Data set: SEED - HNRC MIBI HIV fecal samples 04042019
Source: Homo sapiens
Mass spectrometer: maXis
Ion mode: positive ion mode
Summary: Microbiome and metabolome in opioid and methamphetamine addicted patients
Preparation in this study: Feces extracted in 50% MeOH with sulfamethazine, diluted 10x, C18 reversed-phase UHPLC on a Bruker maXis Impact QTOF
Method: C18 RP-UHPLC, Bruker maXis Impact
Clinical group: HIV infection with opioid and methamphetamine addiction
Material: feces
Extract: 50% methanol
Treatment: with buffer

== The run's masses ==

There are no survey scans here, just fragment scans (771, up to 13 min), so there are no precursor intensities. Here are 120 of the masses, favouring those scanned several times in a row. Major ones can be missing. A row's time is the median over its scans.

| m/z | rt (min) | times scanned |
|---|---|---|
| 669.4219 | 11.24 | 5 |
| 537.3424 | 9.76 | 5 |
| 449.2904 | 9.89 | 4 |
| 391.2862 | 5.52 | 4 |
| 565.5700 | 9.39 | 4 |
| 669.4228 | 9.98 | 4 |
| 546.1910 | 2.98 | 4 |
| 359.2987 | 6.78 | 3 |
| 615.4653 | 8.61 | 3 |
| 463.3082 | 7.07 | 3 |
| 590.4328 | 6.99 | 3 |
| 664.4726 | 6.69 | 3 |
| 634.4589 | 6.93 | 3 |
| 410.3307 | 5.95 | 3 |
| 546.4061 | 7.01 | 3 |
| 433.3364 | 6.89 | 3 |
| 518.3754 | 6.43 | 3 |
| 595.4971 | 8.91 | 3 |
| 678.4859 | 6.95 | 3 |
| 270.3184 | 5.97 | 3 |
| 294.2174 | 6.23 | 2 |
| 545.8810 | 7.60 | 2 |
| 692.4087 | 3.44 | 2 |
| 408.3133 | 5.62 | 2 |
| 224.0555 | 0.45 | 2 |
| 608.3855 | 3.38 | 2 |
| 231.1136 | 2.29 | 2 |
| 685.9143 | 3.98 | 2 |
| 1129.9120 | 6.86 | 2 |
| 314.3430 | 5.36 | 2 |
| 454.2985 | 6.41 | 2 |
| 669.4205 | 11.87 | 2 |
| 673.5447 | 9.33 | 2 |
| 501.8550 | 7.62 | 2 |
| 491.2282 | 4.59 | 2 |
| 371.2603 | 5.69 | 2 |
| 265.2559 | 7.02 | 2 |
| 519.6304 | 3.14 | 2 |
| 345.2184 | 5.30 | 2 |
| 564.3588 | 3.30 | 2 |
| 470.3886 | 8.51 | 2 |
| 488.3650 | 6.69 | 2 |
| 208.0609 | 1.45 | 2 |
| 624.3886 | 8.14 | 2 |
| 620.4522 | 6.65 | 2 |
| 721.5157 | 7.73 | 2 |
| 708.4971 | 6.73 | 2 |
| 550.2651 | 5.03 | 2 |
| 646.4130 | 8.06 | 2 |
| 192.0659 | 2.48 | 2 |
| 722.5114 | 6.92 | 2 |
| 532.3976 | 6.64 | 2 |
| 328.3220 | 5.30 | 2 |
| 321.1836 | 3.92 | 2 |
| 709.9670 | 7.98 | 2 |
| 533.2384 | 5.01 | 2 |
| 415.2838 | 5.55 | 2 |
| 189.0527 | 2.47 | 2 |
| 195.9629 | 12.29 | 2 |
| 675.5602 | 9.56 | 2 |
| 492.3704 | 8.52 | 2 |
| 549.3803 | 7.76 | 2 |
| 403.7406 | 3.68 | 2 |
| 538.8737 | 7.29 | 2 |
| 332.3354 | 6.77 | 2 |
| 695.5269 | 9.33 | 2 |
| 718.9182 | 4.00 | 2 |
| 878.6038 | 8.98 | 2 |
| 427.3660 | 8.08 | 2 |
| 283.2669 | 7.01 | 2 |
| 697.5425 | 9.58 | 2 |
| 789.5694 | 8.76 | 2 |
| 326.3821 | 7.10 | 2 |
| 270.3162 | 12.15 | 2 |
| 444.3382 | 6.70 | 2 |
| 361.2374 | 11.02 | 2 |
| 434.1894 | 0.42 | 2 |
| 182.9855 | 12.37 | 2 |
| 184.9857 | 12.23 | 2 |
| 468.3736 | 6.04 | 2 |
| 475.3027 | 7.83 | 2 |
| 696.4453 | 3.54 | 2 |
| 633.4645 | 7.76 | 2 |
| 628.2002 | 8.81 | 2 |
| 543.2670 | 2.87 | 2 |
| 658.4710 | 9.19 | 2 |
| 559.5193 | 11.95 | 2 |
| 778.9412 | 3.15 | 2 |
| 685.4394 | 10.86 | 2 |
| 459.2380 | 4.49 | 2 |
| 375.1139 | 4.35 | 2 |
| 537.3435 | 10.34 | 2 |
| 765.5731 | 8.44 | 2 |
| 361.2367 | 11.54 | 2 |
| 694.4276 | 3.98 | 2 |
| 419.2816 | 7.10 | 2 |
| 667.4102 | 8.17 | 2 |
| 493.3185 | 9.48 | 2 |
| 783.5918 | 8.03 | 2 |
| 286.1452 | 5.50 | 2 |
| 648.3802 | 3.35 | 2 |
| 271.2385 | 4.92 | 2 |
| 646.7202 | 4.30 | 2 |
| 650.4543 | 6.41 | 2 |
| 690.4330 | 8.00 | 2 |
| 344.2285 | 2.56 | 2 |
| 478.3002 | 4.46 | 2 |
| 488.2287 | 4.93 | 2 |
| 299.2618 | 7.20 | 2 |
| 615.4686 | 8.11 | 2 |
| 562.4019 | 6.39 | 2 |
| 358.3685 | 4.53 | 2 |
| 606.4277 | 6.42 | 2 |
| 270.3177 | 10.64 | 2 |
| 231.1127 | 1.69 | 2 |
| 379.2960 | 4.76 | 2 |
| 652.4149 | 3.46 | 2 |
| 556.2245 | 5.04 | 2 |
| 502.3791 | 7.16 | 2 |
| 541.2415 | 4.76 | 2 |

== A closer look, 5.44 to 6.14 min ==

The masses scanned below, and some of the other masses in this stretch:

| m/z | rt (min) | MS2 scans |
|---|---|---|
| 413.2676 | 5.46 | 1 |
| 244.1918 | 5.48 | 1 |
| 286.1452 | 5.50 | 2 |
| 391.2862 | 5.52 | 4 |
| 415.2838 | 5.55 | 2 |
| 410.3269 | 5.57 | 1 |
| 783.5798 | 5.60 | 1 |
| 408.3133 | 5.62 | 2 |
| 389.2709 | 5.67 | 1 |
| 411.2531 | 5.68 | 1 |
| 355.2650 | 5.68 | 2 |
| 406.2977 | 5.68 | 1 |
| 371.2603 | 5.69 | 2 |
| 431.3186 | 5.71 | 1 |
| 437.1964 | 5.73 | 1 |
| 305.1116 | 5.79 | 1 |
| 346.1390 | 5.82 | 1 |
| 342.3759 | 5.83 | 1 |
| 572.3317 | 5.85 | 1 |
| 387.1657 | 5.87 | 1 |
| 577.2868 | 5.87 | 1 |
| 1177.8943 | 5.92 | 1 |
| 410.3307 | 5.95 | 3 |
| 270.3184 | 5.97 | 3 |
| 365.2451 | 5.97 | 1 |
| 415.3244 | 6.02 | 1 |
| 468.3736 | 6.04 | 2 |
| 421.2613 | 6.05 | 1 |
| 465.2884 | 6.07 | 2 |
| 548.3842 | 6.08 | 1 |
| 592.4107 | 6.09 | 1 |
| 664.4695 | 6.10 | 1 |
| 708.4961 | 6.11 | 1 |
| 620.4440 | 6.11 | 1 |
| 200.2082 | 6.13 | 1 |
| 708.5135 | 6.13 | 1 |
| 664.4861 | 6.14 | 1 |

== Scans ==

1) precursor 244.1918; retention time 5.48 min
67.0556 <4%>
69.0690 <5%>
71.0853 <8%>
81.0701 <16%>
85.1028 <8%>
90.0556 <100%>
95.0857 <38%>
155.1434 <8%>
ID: C13H26NO3+; most likely C13H25NO3 as [M+H]+. No structure assigned. Estimated probability 0.98. Likely class: Carboxylic acids and derivatives.
Possible structures for C13H25NO3 [M+H]+ (probability):
  0.24 Ala-C10:0, CCCCCCCCCC(=O)NC(C)C(=O)O
  0.76 something else
Peak assignments:
  67.0556 C5H7+
  69.0690 C5H9+
  71.0853 C5H11+
  81.0701 C6H9+
  85.1028 C6H13+
  90.0556 C3H8NO2+
  95.0857 C7H11+
  155.1434 C10H19O+ (C3H7NO2 lost)

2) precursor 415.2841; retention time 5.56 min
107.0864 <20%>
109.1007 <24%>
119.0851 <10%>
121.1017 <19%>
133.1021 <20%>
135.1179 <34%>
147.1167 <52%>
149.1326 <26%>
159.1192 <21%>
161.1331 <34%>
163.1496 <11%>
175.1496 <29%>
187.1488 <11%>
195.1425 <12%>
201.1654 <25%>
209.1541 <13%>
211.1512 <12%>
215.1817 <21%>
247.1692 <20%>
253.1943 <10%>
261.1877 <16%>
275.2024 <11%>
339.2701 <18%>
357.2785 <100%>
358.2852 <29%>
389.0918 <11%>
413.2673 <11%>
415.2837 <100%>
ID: ChenoDeoxyCholic acid, C24H40O4, [M+Na]+, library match (level 2). SMILES OC1CCC2(C)C(C1)CC(O)C1C2CCC2(C)C(C(C)CCC(=O)O)CCC12 The isomer Deoxycholic acid (CC(CCC(=O)O)C1CCC2C3CCC4CC(O)CCC4(C)C3CC(O)C12C) fits about as well. (Lipids and lipid-like molecules > Steroids and steroid derivatives).
Peak assignments:
  107.0864 C8H11+
  109.1007 C8H13+
  119.0851 C9H11+
  121.1017 C9H13+
  135.1179 C10H15+
  147.1167 C11H15+
  149.1326 C11H17+
  161.1331 C12H17+
  163.1496 C12H19+
  175.1496 C13H19+
  187.1488 C14H19+
  201.1654 C15H21+
  209.1541 C13H21O2+
  215.1817 C16H23+
  261.1877 C17H25O2+
  275.2024 C18H27O2+
  415.2837 precursor

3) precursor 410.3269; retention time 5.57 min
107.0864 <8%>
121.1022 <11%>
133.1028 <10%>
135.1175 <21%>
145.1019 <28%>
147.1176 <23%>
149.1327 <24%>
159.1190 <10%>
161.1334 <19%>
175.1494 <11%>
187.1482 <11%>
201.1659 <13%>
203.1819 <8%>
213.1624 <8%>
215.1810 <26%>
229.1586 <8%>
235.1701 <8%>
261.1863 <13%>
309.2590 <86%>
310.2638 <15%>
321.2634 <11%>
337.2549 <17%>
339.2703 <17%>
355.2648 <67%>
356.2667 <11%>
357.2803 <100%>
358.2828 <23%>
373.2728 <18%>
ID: Appears at about the same time as scan 2, and together they fit one molecule, C24H40O4, as [M+Na]+ there and [M+NH4]+ here. Without that clue: [M+NH4]+ of C24H40O4; a weak lead is Deoxycholic acid, CC(CCC(=O)O)C1CCC2C3CCC4CC(O)CCC4(C)C3CC(O)C12C or something close to it. Estimated probability 0.63.
Possible structures for C24H40O4 [M+NH4]+ (probability):
  0.06 Deoxycholic acid, CC(CCC(=O)O)C1CCC2C3CCC4CC(O)CCC4(C)C3CC(O)C12C
  0.05 CC(CCC(=O)O)C1CCC2C3CCC4CC(O)CCC4(C)C3C(O)CC12C
  0.04 11beta,12beta-Dihydroxy-5beta-cholan-24-oic Acid, CC(CCC(=O)O)C1CCC2C3CCC4CCCCC4(C)C3C(O)C(O)C12C
  0.04 3-keto Petromyzonol, CC(CCCO)C1CCC2C3C(O)CC4CC(=O)CCC4(C)C3CC(O)C12C
  0.03 CC(CCC(=O)O)C1CC(O)C2C3CCC4CC(O)CCC4(C)C3CCC12C
  0.78 something else
Peak assignments:
  107.0864 C8H11+
  121.1022 C9H13+
  135.1175 C10H15+
  145.1019 C11H13+
  147.1176 C11H15+
  149.1327 C11H17+
  161.1334 C12H17+
  175.1494 C13H19+
  187.1482 C14H19+
  201.1659 C15H21+
  215.1810 C16H23+
  235.1701 C15H23O2+
  309.2590 C23H33+
  339.2703 C24H35O+
  357.2803 C24H37O2+ (2 H2O + NH3 lost)

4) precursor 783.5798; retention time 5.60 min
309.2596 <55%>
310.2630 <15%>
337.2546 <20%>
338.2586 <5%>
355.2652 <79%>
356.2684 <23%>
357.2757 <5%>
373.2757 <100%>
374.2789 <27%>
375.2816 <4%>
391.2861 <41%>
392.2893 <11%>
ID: Tentative composition C48H79O8+. This spectrum alone may not be enough to confirm it. Estimated probability 0.61.
Possible structures for C48H78O8 [M+H]+ (probability):
  0.20 CC(CCC(=O)O)C1CCC2C3C(O)CC4CC(OC(=O)CCC(C)C5CCC6C7C(O)CC8CC(O)CCC8(C)C7CC(O)C56C)CCC4(C)C3CCC12C
  0.05 CC(CCC(=O)OC1CCC2(C)C(C1)CC(O)C1C2CC(O)C2(C)C(C(C)CCC(=O)O)CCC12)C1CCC2C3CCC4CC(O)CCC4(C)C3CC(O)C12C
  0.04 CC(CCC(=O)OC1CCC2(C)C(C1)CC(O)C1C2CC(O)C2(C)C(C(C)CCC(=O)O)CCC12)C1CCC2C3C(O)CC4CC(O)CCC4(C)C3CCC12C
  0.71 something else
Peak assignments:
  309.2596 C23H33+
  337.2546 C24H33O+
  355.2652 C24H35O2+
  373.2757 C24H37O3+
  391.2861 C24H39O4+

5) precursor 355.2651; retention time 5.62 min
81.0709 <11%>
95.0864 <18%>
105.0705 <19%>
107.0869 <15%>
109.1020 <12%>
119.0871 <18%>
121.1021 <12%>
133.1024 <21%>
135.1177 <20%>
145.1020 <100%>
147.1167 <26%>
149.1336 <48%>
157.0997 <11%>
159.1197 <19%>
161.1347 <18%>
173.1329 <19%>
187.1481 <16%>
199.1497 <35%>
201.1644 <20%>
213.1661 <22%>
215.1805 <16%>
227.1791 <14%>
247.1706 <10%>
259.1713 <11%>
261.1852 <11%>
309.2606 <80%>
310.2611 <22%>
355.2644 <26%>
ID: The ion is C24H35O2+. Estimated probability 1.00. Likely class: Steroids and steroid derivatives. Possibly formed in the source.
Peak assignments:
  81.0709 C6H9+
  95.0864 C7H11+
  105.0705 C8H9+
  107.0869 C8H11+
  109.1020 C8H13+
  119.0871 C9H11+
  121.1021 C9H13+
  135.1177 C10H15+
  145.1020 C11H13+
  147.1167 C11H15+
  149.1336 C11H17+
  173.1329 C13H17+
  187.1481 C14H19+
  199.1497 C15H19+
  201.1644 C15H21+
  213.1661 C16H21+
  215.1805 C16H23+
  227.1791 C17H23+
  247.1706 C16H23O2+
  259.1713 C17H23O2+ (C7H12 lost)
  261.1852 C17H25O2+ (C7H10 lost)
  309.2606 C23H33+ (CH2O2 lost)
  355.2644 precursor

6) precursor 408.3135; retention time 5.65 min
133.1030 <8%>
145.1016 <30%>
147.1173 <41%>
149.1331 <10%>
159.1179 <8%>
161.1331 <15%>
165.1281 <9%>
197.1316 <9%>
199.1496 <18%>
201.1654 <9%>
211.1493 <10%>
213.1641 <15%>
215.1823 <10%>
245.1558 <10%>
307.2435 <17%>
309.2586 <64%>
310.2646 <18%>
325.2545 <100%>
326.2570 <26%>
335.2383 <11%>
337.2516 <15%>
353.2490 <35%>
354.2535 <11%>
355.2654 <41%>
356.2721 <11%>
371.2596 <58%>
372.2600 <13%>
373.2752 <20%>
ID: Likely 12-Ketolithocholic acid, CC(CCC(=O)O)C1CCC2C3CCC4CC(O)CCC4(C)C3CC(=O)C12C or a close isomer (C24H38O4, [M+NH4]+). Estimated probability 0.87. Likely class: Steroids and steroid derivatives.
Possible structures for C24H38O4 [M+NH4]+ (probability):
  0.40 12-Ketolithocholic acid, CC(CCC(=O)O)C1CCC2C3CCC4CC(O)CCC4(C)C3CC(=O)C12C
  0.08 7alpha-hydroxy-3-oxo-5beta-cholan-24-oate, CC(CCC(=O)O)C1CCC2C3C(O)CC4CC(=O)CCC4(C)C3CCC12C
  0.05 7beta-Hydroxy-12-oxo-5beta-cholan-24-oic Acid, CC(CCC(=O)O)C1CCC2C3C(O)CC4CCCCC4(C)C3CC(=O)C12C
  0.03 CC(CCC(=O)O)C1CCC2C3CC(=O)C4CC(O)CCC4(C)C3CCC12C
  0.44 something else
Peak assignments:
  145.1016 C11H13+
  147.1173 C11H15+
  149.1331 C11H17+
  159.1179 C12H15+
  161.1331 C12H17+
  165.1281 C11H17O+
  197.1316 C15H17+
  199.1496 C15H19+
  201.1654 C15H21+
  211.1493 C16H19+
  213.1641 C16H21+
  307.2435 C23H31+
  309.2586 C23H33+
  325.2545 C23H33O+
  337.2516 C24H33O+
  355.2654 C24H35O2+ (2 H2O + NH3 lost)
  373.2752 C24H37O3+ (H2O + NH3 lost)

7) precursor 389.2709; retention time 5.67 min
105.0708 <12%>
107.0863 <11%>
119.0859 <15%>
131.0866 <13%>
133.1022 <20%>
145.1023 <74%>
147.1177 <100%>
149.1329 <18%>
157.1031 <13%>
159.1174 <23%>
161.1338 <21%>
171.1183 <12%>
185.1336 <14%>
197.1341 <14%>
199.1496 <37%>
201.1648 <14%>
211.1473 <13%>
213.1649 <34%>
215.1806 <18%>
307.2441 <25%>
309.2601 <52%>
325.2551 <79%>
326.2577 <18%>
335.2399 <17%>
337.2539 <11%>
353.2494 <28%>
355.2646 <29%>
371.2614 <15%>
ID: The ion is C24H37O4+. Estimated probability 1.00. Likely class: Steroids and steroid derivatives.
Peak assignments:
  105.0708 C8H9+
  107.0863 C8H11+
  119.0859 C9H11+
  131.0866 C10H11+
  145.1023 C11H13+
  147.1177 C11H15+
  149.1329 C11H17+
  159.1174 C12H15+
  161.1338 C12H17+
  171.1183 C13H15+
  185.1336 C14H17+
  197.1341 C15H17+
  199.1496 C15H19+
  201.1648 C15H21+
  211.1473 C16H19+
  213.1649 C16H21+
  215.1806 C16H23+
  307.2441 C23H31+
  309.2601 C23H33+ (CH4O4 lost)
  325.2551 C23H33O+ (CH2O2 + H2O lost)
  335.2399 C24H31O+ (3 H2O lost)
  353.2494 C24H33O2+ (2 H2O lost)
  371.2614 C24H35O3+ (H2O lost)

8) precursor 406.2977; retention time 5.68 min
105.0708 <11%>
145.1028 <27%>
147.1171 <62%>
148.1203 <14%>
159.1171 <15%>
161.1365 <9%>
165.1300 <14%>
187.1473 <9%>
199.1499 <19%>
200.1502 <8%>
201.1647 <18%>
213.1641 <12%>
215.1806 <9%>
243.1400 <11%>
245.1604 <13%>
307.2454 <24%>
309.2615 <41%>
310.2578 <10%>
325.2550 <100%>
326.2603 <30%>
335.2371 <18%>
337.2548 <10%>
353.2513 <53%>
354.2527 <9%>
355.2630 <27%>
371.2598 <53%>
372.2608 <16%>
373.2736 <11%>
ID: C24H40NO4+; most likely C24H36O4 as [M+NH4]+. No structure assigned. Estimated probability 0.94. Likely class: Steroids and steroid derivatives.
Possible structures for C24H36O4 [M+NH4]+ (probability):
  0.45 3,12-Diketocholanic acid, CC(CCC(=O)O)C1CCC2C3CCC4CC(=O)CCC4(C)C3CC(=O)C12C
  0.07 3,7-Diketocholanic acid, CC(CCC(=O)O)C1CCC2C3C(=O)CC4CC(=O)CCC4(C)C3CCC12C
  0.48 something else
Peak assignments:
  105.0708 C8H9+
  145.1028 C11H13+
  147.1171 C11H15+
  159.1171 C12H15+
  187.1473 C14H19+
  199.1499 C15H19+
  201.1647 C15H21+
  213.1641 C16H21+
  215.1806 C16H23+
  307.2454 C23H31+
  325.2550 C23H33O+
  335.2371 C24H31O+
  353.2513 C24H33O2+ (2 H2O + NH3 lost)
  371.2598 C24H35O3+ (H2O + NH3 lost)

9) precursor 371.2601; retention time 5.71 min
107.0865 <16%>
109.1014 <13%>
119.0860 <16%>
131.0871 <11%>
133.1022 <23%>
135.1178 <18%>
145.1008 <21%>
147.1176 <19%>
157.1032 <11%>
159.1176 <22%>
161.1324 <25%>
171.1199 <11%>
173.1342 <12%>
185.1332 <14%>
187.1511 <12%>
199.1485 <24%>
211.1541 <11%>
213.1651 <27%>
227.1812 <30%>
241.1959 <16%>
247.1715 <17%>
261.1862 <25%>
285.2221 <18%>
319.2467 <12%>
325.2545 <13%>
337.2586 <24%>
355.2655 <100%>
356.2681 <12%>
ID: Comes out with scan 8, and together they fit one molecule, C24H36O4, as [M+NH4]+ there and [M+H-H2O]+ here. The ion is then C24H35O3+.
Peak assignments:
  107.0865 C8H11+
  109.1014 C8H13+
  119.0860 C9H11+
  131.0871 C10H11+
  135.1178 C10H15+
  145.1008 C11H13+
  147.1176 C11H15+
  159.1176 C12H15+
  161.1324 C12H17+
  173.1342 C13H17+
  185.1332 C14H17+
  199.1485 C15H19+
  213.1651 C16H21+
  227.1812 C17H23+
  241.1959 C18H25+
  247.1715 C16H23O2+
  261.1862 C17H25O2+

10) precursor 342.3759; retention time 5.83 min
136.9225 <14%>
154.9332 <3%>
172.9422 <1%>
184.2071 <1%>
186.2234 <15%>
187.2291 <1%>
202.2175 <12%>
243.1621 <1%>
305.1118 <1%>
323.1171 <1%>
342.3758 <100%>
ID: Tentative composition C22H48NO+. Estimated probability 0.50.
Possible structures for C22H48NO [M]+ (probability):
  0.11 decyl-(2-hydroxydecyl)-dimethylazanium, CCCCCCCCCC[N+](C)(C)CC(O)CCCCCCCC
  0.04 decyl-dimethyl-(nonoxymethyl)azanium, CCCCCCCCCC[N+](C)(C)COCCCCCCCCC
  0.85 something else
Peak assignments:
  184.2071 C12H26N+
  186.2234 C12H28N+
  202.2175 C12H28NO+
  342.3758 precursor

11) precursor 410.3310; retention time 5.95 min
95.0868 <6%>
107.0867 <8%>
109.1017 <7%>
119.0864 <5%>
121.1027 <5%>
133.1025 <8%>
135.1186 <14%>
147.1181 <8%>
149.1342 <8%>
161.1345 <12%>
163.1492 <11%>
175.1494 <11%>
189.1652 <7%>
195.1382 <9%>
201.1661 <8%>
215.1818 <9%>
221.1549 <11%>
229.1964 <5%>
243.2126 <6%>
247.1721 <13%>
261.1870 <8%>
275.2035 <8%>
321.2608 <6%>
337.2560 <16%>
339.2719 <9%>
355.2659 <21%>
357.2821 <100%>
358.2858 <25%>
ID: Likely ChenoDeoxyCholic acid, CC(CCC(=O)O)C1CCC2C3C(O)CC4CC(O)CCC4(C)C3CCC12C or a close isomer (C24H40O4, [M+NH4]+). Estimated probability 0.81. Likely class: Steroids and steroid derivatives.
Peak assignments:
  95.0868 C7H11+
  107.0867 C8H11+
  109.1017 C8H13+
  119.0864 C9H11+
  121.1027 C9H13+
  135.1186 C10H15+
  147.1181 C11H15+
  149.1342 C11H17+
  163.1492 C12H19+
  175.1494 C13H19+
  189.1652 C14H21+
  195.1382 C12H19O2+
  201.1661 C15H21+
  215.1818 C16H23+
  221.1549 C14H21O2+
  321.2608 C24H33+
  339.2719 C24H35O+
  357.2821 C24H37O2+ (2 H2O + NH3 lost)

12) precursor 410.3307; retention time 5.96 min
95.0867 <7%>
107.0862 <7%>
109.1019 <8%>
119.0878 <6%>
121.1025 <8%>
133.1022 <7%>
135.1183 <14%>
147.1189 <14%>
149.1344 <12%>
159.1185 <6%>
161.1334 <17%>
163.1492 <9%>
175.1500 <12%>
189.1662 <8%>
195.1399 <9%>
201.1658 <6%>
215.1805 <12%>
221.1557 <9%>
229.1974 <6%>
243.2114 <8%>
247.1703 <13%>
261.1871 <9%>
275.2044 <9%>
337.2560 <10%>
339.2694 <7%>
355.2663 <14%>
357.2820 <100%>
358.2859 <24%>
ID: Likely ChenoDeoxyCholic acid, CC(CCC(=O)O)C1CCC2C3C(O)CC4CC(O)CCC4(C)C3CCC12C or a close isomer (C24H40O4, [M+NH4]+). Estimated probability 0.81. Likely class: Steroids and steroid derivatives.
Peak assignments:
  95.0867 C7H11+
  107.0862 C8H11+
  109.1019 C8H13+
  121.1025 C9H13+
  135.1183 C10H15+
  159.1185 C12H15+
  161.1334 C12H17+
  163.1492 C12H19+
  175.1500 C13H19+
  195.1399 C12H19O2+
  201.1658 C15H21+
  215.1805 C16H23+
  221.1557 C14H21O2+
  339.2694 C24H35O+
  357.2820 C24H37O2+ (2 H2O + NH3 lost)

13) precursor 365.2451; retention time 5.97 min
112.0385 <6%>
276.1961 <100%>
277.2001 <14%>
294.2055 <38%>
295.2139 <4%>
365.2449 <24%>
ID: C18H34N2NaO4+; most likely C18H34N2O4 as [M+Na]+. No structure assigned. Estimated probability 0.96. Likely class: Carboxylic acids and derivatives.
Possible structures for C18H34N2O4 [M+Na]+ (probability):
  0.16 CCCCCCCCCCCC(=O)N(C)CC(=O)NC(C)C(=O)O (in silico)
  0.84 something else

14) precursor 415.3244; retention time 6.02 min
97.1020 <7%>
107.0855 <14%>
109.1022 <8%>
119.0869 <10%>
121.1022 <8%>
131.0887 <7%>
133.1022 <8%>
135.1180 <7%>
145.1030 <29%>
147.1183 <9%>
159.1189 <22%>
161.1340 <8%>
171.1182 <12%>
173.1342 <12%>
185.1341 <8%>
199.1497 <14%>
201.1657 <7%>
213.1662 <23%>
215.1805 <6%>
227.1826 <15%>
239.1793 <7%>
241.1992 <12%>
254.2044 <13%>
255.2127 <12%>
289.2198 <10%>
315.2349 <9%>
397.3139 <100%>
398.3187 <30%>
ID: The ion is C27H43O3+. Estimated probability 1.00. Likely class: Steroids and steroid derivatives.
Peak assignments:
  97.1020 C7H13+
  107.0855 C8H11+
  109.1022 C8H13+
  119.0869 C9H11+
  121.1022 C9H13+
  135.1180 C10H15+
  145.1030 C11H13+
  147.1183 C11H15+
  161.1340 C12H17+
  171.1182 C13H15+
  173.1342 C13H17+
  185.1341 C14H17+
  199.1497 C15H19+
  201.1657 C15H21+
  213.1662 C16H21+
  215.1805 C16H23+
  239.1793 C18H23+
  255.2127 C19H27+
  315.2349 C21H31O2+
  397.3139 C27H41O2+ (H2O lost)

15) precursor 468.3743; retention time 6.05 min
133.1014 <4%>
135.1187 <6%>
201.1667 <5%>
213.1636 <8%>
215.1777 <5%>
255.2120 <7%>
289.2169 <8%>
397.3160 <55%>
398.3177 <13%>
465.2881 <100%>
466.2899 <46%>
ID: The ion is C27H50NO5+. A better scan would help confirm this. Much of the strong signal is not assigned to this ion.

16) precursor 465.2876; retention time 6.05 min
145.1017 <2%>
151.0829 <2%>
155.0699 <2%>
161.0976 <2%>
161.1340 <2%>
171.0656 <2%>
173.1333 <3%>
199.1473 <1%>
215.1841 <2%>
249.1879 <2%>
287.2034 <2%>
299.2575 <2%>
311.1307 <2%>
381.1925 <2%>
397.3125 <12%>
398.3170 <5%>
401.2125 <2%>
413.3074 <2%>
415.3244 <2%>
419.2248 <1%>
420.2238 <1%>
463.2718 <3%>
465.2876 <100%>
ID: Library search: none. No formula scored well. Low-mass fragments fit 173.1333 C13H17+, 161.1340 C12H17+, 145.1017 C11H13+.

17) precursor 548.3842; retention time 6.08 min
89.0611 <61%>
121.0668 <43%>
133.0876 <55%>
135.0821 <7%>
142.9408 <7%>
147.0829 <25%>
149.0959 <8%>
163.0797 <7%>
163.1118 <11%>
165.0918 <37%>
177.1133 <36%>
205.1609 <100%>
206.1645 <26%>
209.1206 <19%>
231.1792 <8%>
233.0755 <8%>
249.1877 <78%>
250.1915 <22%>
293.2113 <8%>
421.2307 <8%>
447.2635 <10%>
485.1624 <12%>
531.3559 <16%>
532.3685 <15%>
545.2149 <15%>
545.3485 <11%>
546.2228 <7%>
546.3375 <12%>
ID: C28H54NO9+; most likely C28H50O9 as [M+NH4]+. No structure assigned. A better scan would help confirm this. Estimated probability 0.81.
Peak assignments:
  89.0611 C4H9O2+
  135.0821 C9H11O+
  149.0959 C10H13O+
  163.1118 C11H15O+
  165.0918 C10H13O2+
  177.1133 C8H17O4+
  205.1609 C14H21O+
  249.1877 C16H25O2+
  293.2113 C18H29O3+
  447.2635 C22H39O9+
  531.3559 C28H51O9+ (NH3 lost)

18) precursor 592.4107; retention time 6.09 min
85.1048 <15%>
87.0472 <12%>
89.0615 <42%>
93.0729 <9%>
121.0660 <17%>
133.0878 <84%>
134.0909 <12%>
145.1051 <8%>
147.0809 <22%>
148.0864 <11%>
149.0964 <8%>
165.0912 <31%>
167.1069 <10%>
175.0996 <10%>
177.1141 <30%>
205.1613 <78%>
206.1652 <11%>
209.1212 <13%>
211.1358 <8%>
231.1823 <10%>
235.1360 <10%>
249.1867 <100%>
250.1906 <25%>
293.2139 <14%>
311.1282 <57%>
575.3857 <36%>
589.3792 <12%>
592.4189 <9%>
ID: The ion is C30H58NO10+. Estimated probability 1.00. Likely class: Phenol ethers.
Peak assignments:
  121.0660 C8H9O+
  147.0809 C10H11O+
  149.0964 C10H13O+
  165.0912 C10H13O2+
  167.1069 C10H15O2+
  177.1141 C8H17O4+
  249.1867 C16H25O2+
  293.2139 C18H29O3+
  311.1282 C19H19O4+
  575.3857 C30H55O10+ (NH3 lost)

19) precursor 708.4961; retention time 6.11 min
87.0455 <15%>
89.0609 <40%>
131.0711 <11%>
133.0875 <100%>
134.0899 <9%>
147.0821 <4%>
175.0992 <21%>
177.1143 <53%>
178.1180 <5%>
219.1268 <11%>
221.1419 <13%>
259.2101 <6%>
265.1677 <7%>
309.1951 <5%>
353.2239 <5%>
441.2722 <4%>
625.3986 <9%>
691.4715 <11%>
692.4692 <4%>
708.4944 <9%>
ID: The ion is C36H70NO12+. Estimated probability 0.97.
Peak assignments:
  87.0455 C4H7O2+
  89.0609 C4H9O2+
  131.0711 C6H11O3+
  147.0821 C10H11O+
  441.2722 C20H41O10+
  708.4944 precursor

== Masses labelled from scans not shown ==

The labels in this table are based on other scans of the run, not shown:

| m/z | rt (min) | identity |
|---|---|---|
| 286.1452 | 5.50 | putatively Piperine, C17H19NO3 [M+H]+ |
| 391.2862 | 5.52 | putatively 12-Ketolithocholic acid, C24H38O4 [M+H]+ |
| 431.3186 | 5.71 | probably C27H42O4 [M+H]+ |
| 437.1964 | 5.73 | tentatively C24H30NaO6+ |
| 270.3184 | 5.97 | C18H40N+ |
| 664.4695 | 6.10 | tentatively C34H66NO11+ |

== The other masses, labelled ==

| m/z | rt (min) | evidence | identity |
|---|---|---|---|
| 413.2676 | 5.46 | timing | probably [M+Na]+ of the molecule that gives 391.2862 (putatively 12-Ketolithocholic acid) |
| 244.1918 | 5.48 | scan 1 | probably C13H25NO3 [M+H]+ |
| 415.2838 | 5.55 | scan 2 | putatively ChenoDeoxyCholic acid or an isomer, C24H40O4 [M+Na]+ |
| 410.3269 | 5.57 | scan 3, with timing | tentatively Deoxycholic acid or an isomer, C24H40O4 [M+NH4]+, though it may just be [M+NH4]+ of the molecule that gives 415.2838 (putatively ChenoDeoxyCholic acid or an isomer) |
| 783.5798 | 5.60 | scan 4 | tentatively C48H79O8+ |
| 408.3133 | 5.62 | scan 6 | likely 12-Ketolithocholic acid or an isomer, C24H38O4 [M+NH4]+ |
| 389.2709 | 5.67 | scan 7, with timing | probably [M+H]+ of the molecule that gives 406.2977 (C24H36O4) |
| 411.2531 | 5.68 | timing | probably [M+Na]+ of the molecule that gives 406.2977 (C24H36O4) |
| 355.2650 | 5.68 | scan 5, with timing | probably [M+H-2H2O]+ of the molecule that gives 408.3133 (likely 12-Ketolithocholic acid or an isomer) |
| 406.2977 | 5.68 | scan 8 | probably C24H36O4 [M+NH4]+ |
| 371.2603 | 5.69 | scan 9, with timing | probably [M+H-H2O]+ of the molecule that gives 406.2977 (C24H36O4) |
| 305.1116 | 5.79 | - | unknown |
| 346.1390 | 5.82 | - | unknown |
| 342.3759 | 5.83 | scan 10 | tentatively C22H48NO+ |
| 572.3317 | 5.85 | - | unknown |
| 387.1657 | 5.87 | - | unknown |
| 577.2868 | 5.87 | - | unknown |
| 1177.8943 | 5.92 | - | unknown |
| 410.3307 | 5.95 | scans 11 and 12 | likely ChenoDeoxyCholic acid or an isomer, C24H40O4 [M+NH4]+ |
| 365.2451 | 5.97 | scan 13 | probably C18H34N2O4 [M+Na]+ |
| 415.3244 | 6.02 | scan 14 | C27H43O3+ |
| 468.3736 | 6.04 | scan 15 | probably C27H50NO5+ (the spectrum may be mixed) |
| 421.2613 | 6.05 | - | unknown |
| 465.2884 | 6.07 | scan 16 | unknown |
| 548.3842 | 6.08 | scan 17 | probably C28H50O9 [M+NH4]+ |
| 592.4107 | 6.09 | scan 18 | C30H58NO10+ |
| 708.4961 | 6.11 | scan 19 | C36H70NO12+ |
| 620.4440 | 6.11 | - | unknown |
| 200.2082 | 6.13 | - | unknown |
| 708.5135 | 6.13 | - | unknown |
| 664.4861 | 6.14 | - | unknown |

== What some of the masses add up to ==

- At 5.52 min, 2 masses probably come from one molecule, putatively 12-Ketolithocholic acid (C24H38O4): 391.2862 [M+H]+ and 413.2676 [M+Na]+.
- At 5.62 min, 2 masses probably come from one molecule, likely 12-Ketolithocholic acid or an isomer (C24H38O4): 408.3133 [M+NH4]+ and 355.2650 [M+H-2H2O]+.
- At 5.68 min, 4 masses probably come from one molecule, C24H36O4: 406.2977 [M+NH4]+, 389.2709 [M+H]+, 411.2531 [M+Na]+ and 371.2603 [M+H-H2O]+.